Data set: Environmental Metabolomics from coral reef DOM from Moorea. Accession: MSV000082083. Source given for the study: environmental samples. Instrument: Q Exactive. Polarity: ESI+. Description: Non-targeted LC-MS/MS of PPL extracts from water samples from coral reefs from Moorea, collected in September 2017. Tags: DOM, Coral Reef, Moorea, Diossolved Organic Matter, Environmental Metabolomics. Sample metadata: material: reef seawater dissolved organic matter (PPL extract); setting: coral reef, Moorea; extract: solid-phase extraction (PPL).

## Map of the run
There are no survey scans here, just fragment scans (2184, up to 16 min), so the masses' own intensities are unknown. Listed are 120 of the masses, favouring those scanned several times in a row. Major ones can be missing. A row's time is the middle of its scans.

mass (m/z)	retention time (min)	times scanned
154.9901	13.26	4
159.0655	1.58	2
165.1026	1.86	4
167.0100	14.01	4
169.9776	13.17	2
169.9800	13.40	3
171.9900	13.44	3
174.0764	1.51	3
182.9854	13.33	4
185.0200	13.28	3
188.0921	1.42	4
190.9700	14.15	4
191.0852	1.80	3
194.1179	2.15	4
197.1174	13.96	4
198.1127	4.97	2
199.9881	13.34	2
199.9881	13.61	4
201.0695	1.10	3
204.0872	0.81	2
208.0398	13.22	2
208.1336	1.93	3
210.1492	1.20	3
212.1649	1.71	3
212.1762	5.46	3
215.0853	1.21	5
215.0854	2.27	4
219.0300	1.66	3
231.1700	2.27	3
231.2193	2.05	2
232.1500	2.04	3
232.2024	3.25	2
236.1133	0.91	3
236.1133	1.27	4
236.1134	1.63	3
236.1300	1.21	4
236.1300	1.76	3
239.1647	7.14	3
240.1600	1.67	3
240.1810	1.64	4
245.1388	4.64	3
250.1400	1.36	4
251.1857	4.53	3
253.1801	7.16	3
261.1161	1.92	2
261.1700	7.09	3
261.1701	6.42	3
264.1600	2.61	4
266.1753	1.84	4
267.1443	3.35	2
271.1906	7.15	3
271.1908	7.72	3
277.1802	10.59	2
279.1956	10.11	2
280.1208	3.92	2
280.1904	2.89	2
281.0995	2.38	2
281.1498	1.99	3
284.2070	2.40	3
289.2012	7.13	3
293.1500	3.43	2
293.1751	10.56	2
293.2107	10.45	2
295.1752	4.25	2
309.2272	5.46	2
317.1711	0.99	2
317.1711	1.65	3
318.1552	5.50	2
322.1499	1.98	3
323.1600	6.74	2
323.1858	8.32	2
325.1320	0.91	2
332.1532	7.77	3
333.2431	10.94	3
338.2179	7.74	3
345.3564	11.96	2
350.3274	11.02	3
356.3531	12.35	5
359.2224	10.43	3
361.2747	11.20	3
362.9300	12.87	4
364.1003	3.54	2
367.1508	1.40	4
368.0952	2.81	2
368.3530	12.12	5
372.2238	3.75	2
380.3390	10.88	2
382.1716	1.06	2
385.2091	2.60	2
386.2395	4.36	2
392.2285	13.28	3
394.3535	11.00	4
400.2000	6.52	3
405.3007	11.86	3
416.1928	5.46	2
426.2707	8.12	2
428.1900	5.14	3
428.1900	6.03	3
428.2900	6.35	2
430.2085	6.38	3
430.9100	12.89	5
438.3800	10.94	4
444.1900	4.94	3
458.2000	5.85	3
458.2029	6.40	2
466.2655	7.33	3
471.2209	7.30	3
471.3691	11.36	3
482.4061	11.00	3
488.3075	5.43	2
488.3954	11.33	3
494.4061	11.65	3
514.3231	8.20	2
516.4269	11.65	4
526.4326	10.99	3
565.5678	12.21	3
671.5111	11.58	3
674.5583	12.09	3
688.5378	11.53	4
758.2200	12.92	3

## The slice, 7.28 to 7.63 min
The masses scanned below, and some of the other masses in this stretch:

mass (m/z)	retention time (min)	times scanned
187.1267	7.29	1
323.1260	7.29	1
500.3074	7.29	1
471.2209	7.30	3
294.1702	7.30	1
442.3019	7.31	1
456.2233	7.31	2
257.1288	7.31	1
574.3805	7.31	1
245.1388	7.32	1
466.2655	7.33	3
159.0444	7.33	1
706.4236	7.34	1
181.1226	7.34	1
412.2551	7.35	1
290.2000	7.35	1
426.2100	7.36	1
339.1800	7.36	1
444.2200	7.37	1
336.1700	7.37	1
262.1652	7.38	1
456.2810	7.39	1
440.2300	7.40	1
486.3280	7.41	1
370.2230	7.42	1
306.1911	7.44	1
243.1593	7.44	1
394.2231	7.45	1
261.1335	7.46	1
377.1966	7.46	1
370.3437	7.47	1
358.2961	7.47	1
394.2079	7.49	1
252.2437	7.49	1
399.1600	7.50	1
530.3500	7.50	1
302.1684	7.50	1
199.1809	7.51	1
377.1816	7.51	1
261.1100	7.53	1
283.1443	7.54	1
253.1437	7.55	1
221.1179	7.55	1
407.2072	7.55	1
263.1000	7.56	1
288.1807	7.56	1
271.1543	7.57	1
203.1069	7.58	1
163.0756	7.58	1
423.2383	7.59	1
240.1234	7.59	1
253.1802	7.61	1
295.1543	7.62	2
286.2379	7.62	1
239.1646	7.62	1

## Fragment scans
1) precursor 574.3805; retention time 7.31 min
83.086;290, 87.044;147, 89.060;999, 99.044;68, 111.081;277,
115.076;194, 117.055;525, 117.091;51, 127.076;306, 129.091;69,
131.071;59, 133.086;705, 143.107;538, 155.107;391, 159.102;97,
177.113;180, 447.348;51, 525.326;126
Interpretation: Likely formula C26H52O12 ([M+NH4]+, ion C26H56NO12+).
Assigned peaks:
  525.326 = C25H49O11+
  177.113 = C8H17O4+
  159.102 = C8H15O3+
  155.107 = C9H15O2+
  143.107 = C8H15O2+
  133.086 = C6H13O3+
  131.071 = C6H11O3+
  129.091 = C7H13O2+
  127.076 = C7H11O2+
  117.091 = C6H13O2+
  117.055 = C5H9O3+
  115.076 = C6H11O2+
  111.081 = C7H11O+
  99.044 = C5H7O2+
  89.060 = C4H9O2+
  87.044 = C4H7O2+
  83.086 = C6H11+

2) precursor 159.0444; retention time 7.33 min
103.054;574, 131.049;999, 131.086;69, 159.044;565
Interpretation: The ion is C10H7O2+.
Assigned peaks:
  159.044 = precursor
  131.049 = C9H7O+ (CO lost)
  103.054 = C8H7+ (C2O2 lost)

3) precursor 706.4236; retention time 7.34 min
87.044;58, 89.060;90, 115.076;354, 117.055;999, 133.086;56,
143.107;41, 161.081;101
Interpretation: Likely formula C31H60O16 ([M+NH4]+, ion C31H64NO16+).
Assigned peaks:
  161.081 = C7H13O4+
  143.107 = C8H15O2+
  133.086 = C6H13O3+
  117.055 = C5H9O3+
  115.076 = C6H11O2+
  89.060 = C4H9O2+
  87.044 = C4H7O2+

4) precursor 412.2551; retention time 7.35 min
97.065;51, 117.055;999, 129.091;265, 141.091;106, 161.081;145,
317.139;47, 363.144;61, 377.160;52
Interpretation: Likely formula C18H34O9 ([M+NH4]+, ion C18H38NO9+).
Assigned peaks:
  161.081 = C7H13O4+
  141.091 = C8H13O2+
  129.091 = C7H13O2+
  117.055 = C5H9O3+
  97.065 = C6H9O+

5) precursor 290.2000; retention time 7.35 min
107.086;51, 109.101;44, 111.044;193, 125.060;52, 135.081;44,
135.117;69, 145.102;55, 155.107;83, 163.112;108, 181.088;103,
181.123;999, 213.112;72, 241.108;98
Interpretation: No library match. No formula scored well.

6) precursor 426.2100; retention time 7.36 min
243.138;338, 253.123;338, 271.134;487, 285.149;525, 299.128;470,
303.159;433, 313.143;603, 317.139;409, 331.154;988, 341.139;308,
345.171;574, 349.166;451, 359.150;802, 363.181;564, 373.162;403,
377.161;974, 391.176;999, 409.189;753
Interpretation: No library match. No formula scored well.

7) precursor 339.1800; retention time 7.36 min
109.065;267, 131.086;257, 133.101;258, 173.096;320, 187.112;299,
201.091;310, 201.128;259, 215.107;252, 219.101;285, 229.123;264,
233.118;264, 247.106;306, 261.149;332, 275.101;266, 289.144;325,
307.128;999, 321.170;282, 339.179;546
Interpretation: The ion is C18H27O6+. Another ion of the same compound would help confirm this.
Assigned peaks:
  339.179 = precursor
  321.170 = C18H25O5+ (H2O lost)
  289.144 = C17H21O4+
  261.149 = C16H21O3+ (C2H6O3 lost)
  233.118 = C14H17O3+
  229.123 = C15H17O2+
  219.101 = C13H15O3+
  201.128 = C14H17O+
  187.112 = C13H15O+
  173.096 = C12H13O+
  133.101 = C10H13+
  131.086 = C10H11+
  109.065 = C7H9O+

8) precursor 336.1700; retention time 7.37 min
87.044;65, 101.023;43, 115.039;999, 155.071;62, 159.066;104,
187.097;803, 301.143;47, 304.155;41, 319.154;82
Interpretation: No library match. No formula scored well. By mass alone: 159.066 C7H11O4+, 155.071 C8H11O3+, 115.039 C5H7O3+, 87.044 C4H7O2+.

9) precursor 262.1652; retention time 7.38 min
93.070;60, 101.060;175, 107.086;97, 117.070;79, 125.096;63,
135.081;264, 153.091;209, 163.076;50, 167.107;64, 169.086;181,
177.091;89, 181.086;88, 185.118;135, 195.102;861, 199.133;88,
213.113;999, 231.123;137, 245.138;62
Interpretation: Likely formula C12H20O5 ([M+NH4]+, ion C12H24NO5+).
Assigned peaks:
  245.138 = C12H21O5+ (NH3 lost)
  231.123 = C11H19O5+ (CH5N lost)
  213.113 = C11H17O4+
  199.133 = C11H19O3+ (CH5NO2 lost)
  195.102 = C11H15O3+
  185.118 = C10H17O3+ (C2H7NO2 lost)
  181.086 = C10H13O3+
  177.091 = C11H13O2+
  169.086 = C9H13O3+
  167.107 = C10H15O2+
  163.076 = C10H11O2+
  153.091 = C9H13O2+
  135.081 = C9H11O+
  125.096 = C8H13O+
  117.070 = C9H9+
  107.086 = C8H11+
  101.060 = C5H9O2+
  93.070 = C7H9+

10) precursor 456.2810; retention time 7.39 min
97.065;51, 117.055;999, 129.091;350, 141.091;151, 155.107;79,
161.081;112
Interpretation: Likely formula C20H38O10 ([M+NH4]+, ion C20H42NO10+). Class: Carboxylic acids and derivatives.
Assigned peaks:
  161.081 = C7H13O4+
  155.107 = C9H15O2+
  141.091 = C8H13O2+
  129.091 = C7H13O2+
  117.055 = C5H9O3+
  97.065 = C6H9O+

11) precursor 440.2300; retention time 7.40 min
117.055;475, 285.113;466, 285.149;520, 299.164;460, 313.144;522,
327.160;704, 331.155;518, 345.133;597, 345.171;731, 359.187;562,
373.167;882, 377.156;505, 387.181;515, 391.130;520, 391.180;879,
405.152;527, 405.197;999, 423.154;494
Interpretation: Likely formula C22H30O8 ([M+NH4]+, ion C22H34NO8+).
Assigned peaks:
  387.181 = C22H27O6+ (2 H2O + NH3 lost)
  359.187 = C21H27O5+
  345.171 = C20H25O5+
  345.133 = C19H21O6+
  331.155 = C19H23O5+
  327.160 = C20H23O4+
  313.144 = C19H21O4+
  299.164 = C19H23O3+
  117.055 = C5H9O3+

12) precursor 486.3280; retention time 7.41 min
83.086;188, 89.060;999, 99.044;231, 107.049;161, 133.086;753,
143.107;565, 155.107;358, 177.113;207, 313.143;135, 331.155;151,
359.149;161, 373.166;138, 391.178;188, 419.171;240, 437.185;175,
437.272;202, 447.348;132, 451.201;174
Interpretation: Likely formula C22H44O10 ([M+NH4]+, ion C22H48NO10+).
Assigned peaks:
  177.113 = C8H17O4+
  155.107 = C9H15O2+
  143.107 = C8H15O2+
  133.086 = C6H13O3+
  107.049 = C7H7O+
  99.044 = C5H7O2+
  89.060 = C4H9O2+
  83.086 = C6H11+

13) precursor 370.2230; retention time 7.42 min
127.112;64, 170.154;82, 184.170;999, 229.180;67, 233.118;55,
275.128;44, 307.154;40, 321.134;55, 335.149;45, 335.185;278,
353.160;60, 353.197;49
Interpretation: Best ion formula, uncertain: C19H32NO6+.
Assigned peaks:
  353.197 = C19H29O6+ (NH3 lost)
  335.185 = C19H27O5+ (H2O + NH3 lost)
  307.154 = C17H23O5+
  275.128 = C16H19O4+
  229.180 = C13H25O3+
  184.170 = C11H22NO+
  170.154 = C10H20NO+
  127.112 = C8H15O+

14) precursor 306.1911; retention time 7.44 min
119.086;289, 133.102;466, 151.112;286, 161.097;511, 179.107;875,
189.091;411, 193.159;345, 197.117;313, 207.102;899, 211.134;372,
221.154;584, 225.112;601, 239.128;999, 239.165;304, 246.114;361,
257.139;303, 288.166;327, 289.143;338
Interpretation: Best ion formula, uncertain: C14H28NO6+. Another ion of the same compound would help confirm this.
Assigned peaks:
  257.139 = C13H21O5+
  239.128 = C13H19O4+
  225.112 = C12H17O4+
  211.134 = C12H19O3+
  207.102 = C12H15O3+
  197.117 = C11H17O3+
  193.159 = C13H21O+
  189.091 = C12H13O2+
  179.107 = C11H15O2+
  161.097 = C11H13O+
  151.112 = C10H15O+
  133.102 = C10H13+
  119.086 = C9H11+

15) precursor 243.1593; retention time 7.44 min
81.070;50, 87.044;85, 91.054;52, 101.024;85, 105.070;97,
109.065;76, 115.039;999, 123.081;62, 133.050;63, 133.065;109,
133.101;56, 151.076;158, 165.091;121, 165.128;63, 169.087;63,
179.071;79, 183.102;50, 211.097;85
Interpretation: Likely formula C13H22O4 ([M+H]+, ion C13H23O4+).
Assigned peaks:
  183.102 = C10H15O3+ (C3H8O lost)
  169.087 = C9H13O3+ (C4H10O lost)
  165.128 = C11H17O+ (C2H6O3 lost)
  165.091 = C10H13O2+
  133.101 = C10H13+
  133.065 = C9H9O+
  133.050 = C5H9O4+
  123.081 = C8H11O+
  115.039 = C5H7O3+
  109.065 = C7H9O+
  105.070 = C8H9+
  101.024 = C4H5O3+
  91.054 = C7H7+
  87.044 = C4H7O2+
  81.070 = C6H9+

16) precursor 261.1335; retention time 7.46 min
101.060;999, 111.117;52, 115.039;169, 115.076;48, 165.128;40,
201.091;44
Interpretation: Best ion formula, uncertain: C12H21O6+.
Assigned peaks:
  165.128 = C11H17O+ (CH4O5 lost)
  115.076 = C6H11O2+
  115.039 = C5H7O3+
  111.117 = C8H15+
  101.060 = C5H9O2+

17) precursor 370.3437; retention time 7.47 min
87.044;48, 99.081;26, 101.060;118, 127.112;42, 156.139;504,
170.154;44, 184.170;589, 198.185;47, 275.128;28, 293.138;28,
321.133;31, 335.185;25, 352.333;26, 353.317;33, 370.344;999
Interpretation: Likely formula C21H43N3O2 ([M+H]+, ion C21H44N3O2+).
Assigned peaks:
  370.344 = precursor
  353.317 = C21H41N2O2+ (NH3 lost)
  352.333 = C21H42N3O+ (H2O lost)
  198.185 = C12H24NO+
  184.170 = C11H22NO+
  170.154 = C10H20NO+
  156.139 = C9H18NO+
  127.112 = C8H15O+
  101.060 = C5H9O2+
  99.081 = C6H11O+
  87.044 = C4H7O2+

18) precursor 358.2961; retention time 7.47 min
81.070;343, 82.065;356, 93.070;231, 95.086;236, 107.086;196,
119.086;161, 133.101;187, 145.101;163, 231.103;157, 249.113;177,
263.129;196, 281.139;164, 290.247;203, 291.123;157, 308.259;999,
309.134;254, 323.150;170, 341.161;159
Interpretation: Best ion formula, uncertain: C20H40NO4+.
Assigned peaks:
  308.259 = C19H34NO2+
  290.247 = C19H32NO+
  145.101 = C11H13+
  133.101 = C10H13+
  119.086 = C9H11+
  107.086 = C8H11+
  95.086 = C7H11+
  93.070 = C7H9+
  82.065 = C5H8N+
  81.070 = C6H9+

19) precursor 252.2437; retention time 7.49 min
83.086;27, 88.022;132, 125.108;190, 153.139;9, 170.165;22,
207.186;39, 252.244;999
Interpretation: Likely formula C15H29N3 ([M+H]+, ion C15H30N3+). Class: Organonitrogen compounds.
Structure candidates for C15H29N3 [M+H]+, most likely first:
  0.51 2,3-dicyclohexyl-1,1-dimethylguanidine, CN(C)C(=NC1CCCCC1)NC1CCCCC1
  0.49 other
Assigned peaks:
  252.244 = precursor
  207.186 = C13H23N2+ (C2H7N lost)
  170.165 = C9H20N3+ (C6H10 lost)
  153.139 = C9H17N2+ (C6H13N lost)
  125.108 = C7H13N2+
  83.086 = C6H11+

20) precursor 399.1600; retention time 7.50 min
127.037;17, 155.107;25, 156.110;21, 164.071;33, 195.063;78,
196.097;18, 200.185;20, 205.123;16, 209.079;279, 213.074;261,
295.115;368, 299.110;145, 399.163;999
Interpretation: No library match. No formula scored well. By mass alone: 155.107 C9H15O2+.

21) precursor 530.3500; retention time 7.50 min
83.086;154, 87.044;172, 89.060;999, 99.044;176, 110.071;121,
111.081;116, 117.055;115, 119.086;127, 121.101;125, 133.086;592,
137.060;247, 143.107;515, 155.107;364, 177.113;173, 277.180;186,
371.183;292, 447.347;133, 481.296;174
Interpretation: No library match. No formula scored well. By mass alone: 155.107 C9H15O2+, 143.107 C8H15O2+, 133.086 C6H13O3+, 121.101 C9H13+, 119.086 C9H11+, 117.055 C5H9O3+, 111.081 C7H11O+, 110.071 C5H8N3+, 99.044 C5H7O2+, 89.060 C4H9O2+, 87.044 C4H7O2+, 83.086 C6H11+. Often a marker: 133.086 (polyethylene glycol unit), 89.060 (polyethylene glycol unit); isomers are possible.

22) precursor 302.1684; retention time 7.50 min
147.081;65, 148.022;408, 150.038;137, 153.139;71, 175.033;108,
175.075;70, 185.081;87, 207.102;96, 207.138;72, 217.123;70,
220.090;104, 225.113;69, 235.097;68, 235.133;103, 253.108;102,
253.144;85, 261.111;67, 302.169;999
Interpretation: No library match. No formula scored well.

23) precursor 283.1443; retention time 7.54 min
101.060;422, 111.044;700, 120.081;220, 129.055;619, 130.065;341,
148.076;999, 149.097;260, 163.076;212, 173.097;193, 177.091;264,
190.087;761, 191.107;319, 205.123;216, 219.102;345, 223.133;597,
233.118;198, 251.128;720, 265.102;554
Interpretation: Likely formula C17H18N2O2 ([M+H]+, ion C17H19N2O2+).
Structure candidates for C17H18N2O2 [M+H]+, most likely first:
  0.06 N-phenyl-3-[(2-phenylacetyl)amino]propanamide, O=C(Cc1ccccc1)NCCC(=O)Nc1ccccc1
  0.04 Nc1ccccc1C(=O)CCNC(=O)Cc1ccccc1 (in silico)
  0.90 other
Assigned peaks:
  205.123 = C13H17O2+ (C4H2N2 lost)
  191.107 = C12H15O2+ (C5H4N2 lost)
  190.087 = C11H12NO2+ (C6H7N lost)
  177.091 = C11H13O2+
  173.097 = C12H13O+
  163.076 = C10H11O2+
  149.097 = C10H13O+
  148.076 = C9H10NO+
  130.065 = C9H8N+
  120.081 = C8H10N+
  111.044 = C6H7O2+
  101.060 = C5H9O2+

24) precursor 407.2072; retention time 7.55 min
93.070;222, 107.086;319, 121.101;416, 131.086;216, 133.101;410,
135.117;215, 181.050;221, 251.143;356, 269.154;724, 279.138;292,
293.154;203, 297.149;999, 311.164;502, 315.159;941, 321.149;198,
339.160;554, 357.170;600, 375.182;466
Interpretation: Likely formula C22H30O7 ([M+H]+, ion C22H31O7+).
Assigned peaks:
  375.182 = C21H27O6+ (CH4O lost)
  357.170 = C21H25O5+
  339.160 = C21H23O4+
  321.149 = C21H21O3+
  315.159 = C19H23O4+ (C3H8O3 lost)
  311.164 = C20H23O3+
  297.149 = C19H21O3+
  293.154 = C20H21O2+
  279.138 = C19H19O2+
  269.154 = C18H21O2+
  181.050 = C9H9O4+
  135.117 = C10H15+
  133.101 = C10H13+
  131.086 = C10H11+
  121.101 = C9H13+
  107.086 = C8H11+
  93.070 = C7H9+

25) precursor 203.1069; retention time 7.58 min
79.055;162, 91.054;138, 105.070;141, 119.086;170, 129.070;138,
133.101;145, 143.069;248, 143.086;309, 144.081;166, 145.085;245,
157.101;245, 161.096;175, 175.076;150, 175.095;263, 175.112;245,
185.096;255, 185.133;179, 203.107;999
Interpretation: The ion is C13H15O2+.
Assigned peaks:
  203.107 = precursor
  185.096 = C13H13O+ (H2O lost)
  175.112 = C12H15O+ (CO lost)
  175.076 = C11H11O2+ (C2H4 lost)
  161.096 = C11H13O+ (C2H2O lost)
  157.101 = C12H13+ (CH2O2 lost)
  143.086 = C11H11+ (C2H4O2 lost)
  133.101 = C10H13+ (C3H2O2 lost)
  129.070 = C10H9+ (C3H6O2 lost)
  119.086 = C9H11+ (C4H4O2 lost)
  105.070 = C8H9+ (C5H6O2 lost)
  91.054 = C7H7+
  79.055 = C6H7+

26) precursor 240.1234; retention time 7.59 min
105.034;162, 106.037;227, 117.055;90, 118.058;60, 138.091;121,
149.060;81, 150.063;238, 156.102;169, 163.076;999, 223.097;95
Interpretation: Likely formula C12H14O4 ([M+NH4]+, ion C12H18NO4+).
Structure candidates for C12H14O4 [M+NH4]+, most likely first:
  0.11 dimethyl 2-methyl-2-phenylpropanedioate, COC(=O)C(C)(C(=O)OC)c1ccccc1
  0.89 other
Assigned peaks:
  223.097 = C12H15O4+ (NH3 lost)
  163.076 = C10H11O2+ (C2H7NO2 lost)
  156.102 = C8H14NO2+ (C4H4O2 lost)
  149.060 = C9H9O2+ (C3H9NO2 lost)
  117.055 = C5H9O3+
  105.034 = C7H5O+

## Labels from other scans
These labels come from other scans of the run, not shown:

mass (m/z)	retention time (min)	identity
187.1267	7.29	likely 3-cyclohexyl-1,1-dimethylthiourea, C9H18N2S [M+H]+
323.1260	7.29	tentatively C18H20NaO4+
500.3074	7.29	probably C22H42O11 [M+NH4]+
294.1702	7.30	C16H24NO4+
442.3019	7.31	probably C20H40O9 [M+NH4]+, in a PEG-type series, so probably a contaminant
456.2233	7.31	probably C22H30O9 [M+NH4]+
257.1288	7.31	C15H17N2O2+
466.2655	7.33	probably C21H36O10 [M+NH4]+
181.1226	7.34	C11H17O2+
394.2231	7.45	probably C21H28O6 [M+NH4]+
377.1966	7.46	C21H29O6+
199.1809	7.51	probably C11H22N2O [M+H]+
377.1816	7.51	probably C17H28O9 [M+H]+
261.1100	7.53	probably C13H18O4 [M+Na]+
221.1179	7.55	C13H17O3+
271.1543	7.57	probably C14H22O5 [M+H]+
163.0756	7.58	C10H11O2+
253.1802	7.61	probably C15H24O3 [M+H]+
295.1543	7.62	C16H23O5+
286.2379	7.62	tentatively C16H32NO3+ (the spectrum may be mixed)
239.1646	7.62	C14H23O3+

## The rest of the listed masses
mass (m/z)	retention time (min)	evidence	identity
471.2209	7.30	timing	probably [M+Na]+ of the molecule that gives 466.2655 (C21H36O10)
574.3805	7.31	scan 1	probably C26H52O12 [M+NH4]+, in a PEG-type series, so probably a contaminant
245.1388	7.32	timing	probably [M+H]+ of the molecule that gives 262.1652 (C12H20O5)
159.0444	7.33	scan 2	C10H7O2+
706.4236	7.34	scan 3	probably C31H60O16 [M+NH4]+
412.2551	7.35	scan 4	probably C18H34O9 [M+NH4]+
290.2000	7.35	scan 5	unknown
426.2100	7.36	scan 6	unknown
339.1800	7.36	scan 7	probably C18H27O6+
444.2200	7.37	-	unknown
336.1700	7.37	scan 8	unknown
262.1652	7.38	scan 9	probably C12H20O5 [M+NH4]+
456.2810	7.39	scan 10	probably C20H38O10 [M+NH4]+
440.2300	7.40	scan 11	probably C22H30O8 [M+NH4]+
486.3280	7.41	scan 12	probably C22H44O10 [M+NH4]+
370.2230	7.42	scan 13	tentatively C19H32NO6+
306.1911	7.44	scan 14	tentatively C14H28NO6+
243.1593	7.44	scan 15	probably C13H22O4 [M+H]+
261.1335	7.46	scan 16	tentatively C12H21O6+
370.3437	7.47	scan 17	probably C21H43N3O2 [M+H]+
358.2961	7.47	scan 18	tentatively C20H40NO4+
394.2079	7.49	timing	probably [M+NH4]+ of the molecule that gives 377.1816 (C17H28O9)
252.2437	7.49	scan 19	probably C15H29N3 [M+H]+
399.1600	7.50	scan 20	unknown
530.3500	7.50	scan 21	unknown
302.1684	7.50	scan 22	unknown
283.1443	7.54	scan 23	probably C17H18N2O2 [M+H]+
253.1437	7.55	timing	probably [M+H-H2O]+ of the molecule that gives 271.1543 (C14H22O5)
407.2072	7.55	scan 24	probably C22H30O7 [M+H]+
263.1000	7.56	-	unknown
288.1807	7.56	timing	probably [M+NH4]+ of the molecule that gives 271.1543 (C14H22O5)
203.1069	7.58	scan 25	C13H15O2+
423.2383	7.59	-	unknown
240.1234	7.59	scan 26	probably C12H14O4 [M+NH4]+

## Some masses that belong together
- At 7.33 min, 2 masses probably come from one molecule, C21H36O10: 466.2655 [M+NH4]+ and 471.2209 [M+Na]+.
- At 7.38 min, 2 masses probably come from one molecule, C12H20O5: 262.1652 [M+NH4]+ and 245.1388 [M+H]+.
- At 7.51 min, 2 masses probably come from one molecule, C17H28O9: 377.1816 [M+H]+ and 394.2079 [M+NH4]+.
- At 7.57 min, 3 masses probably come from one molecule, C14H22O5: 271.1543 [M+H]+, 288.1807 [M+NH4]+ and 253.1437 [M+H-H2O]+.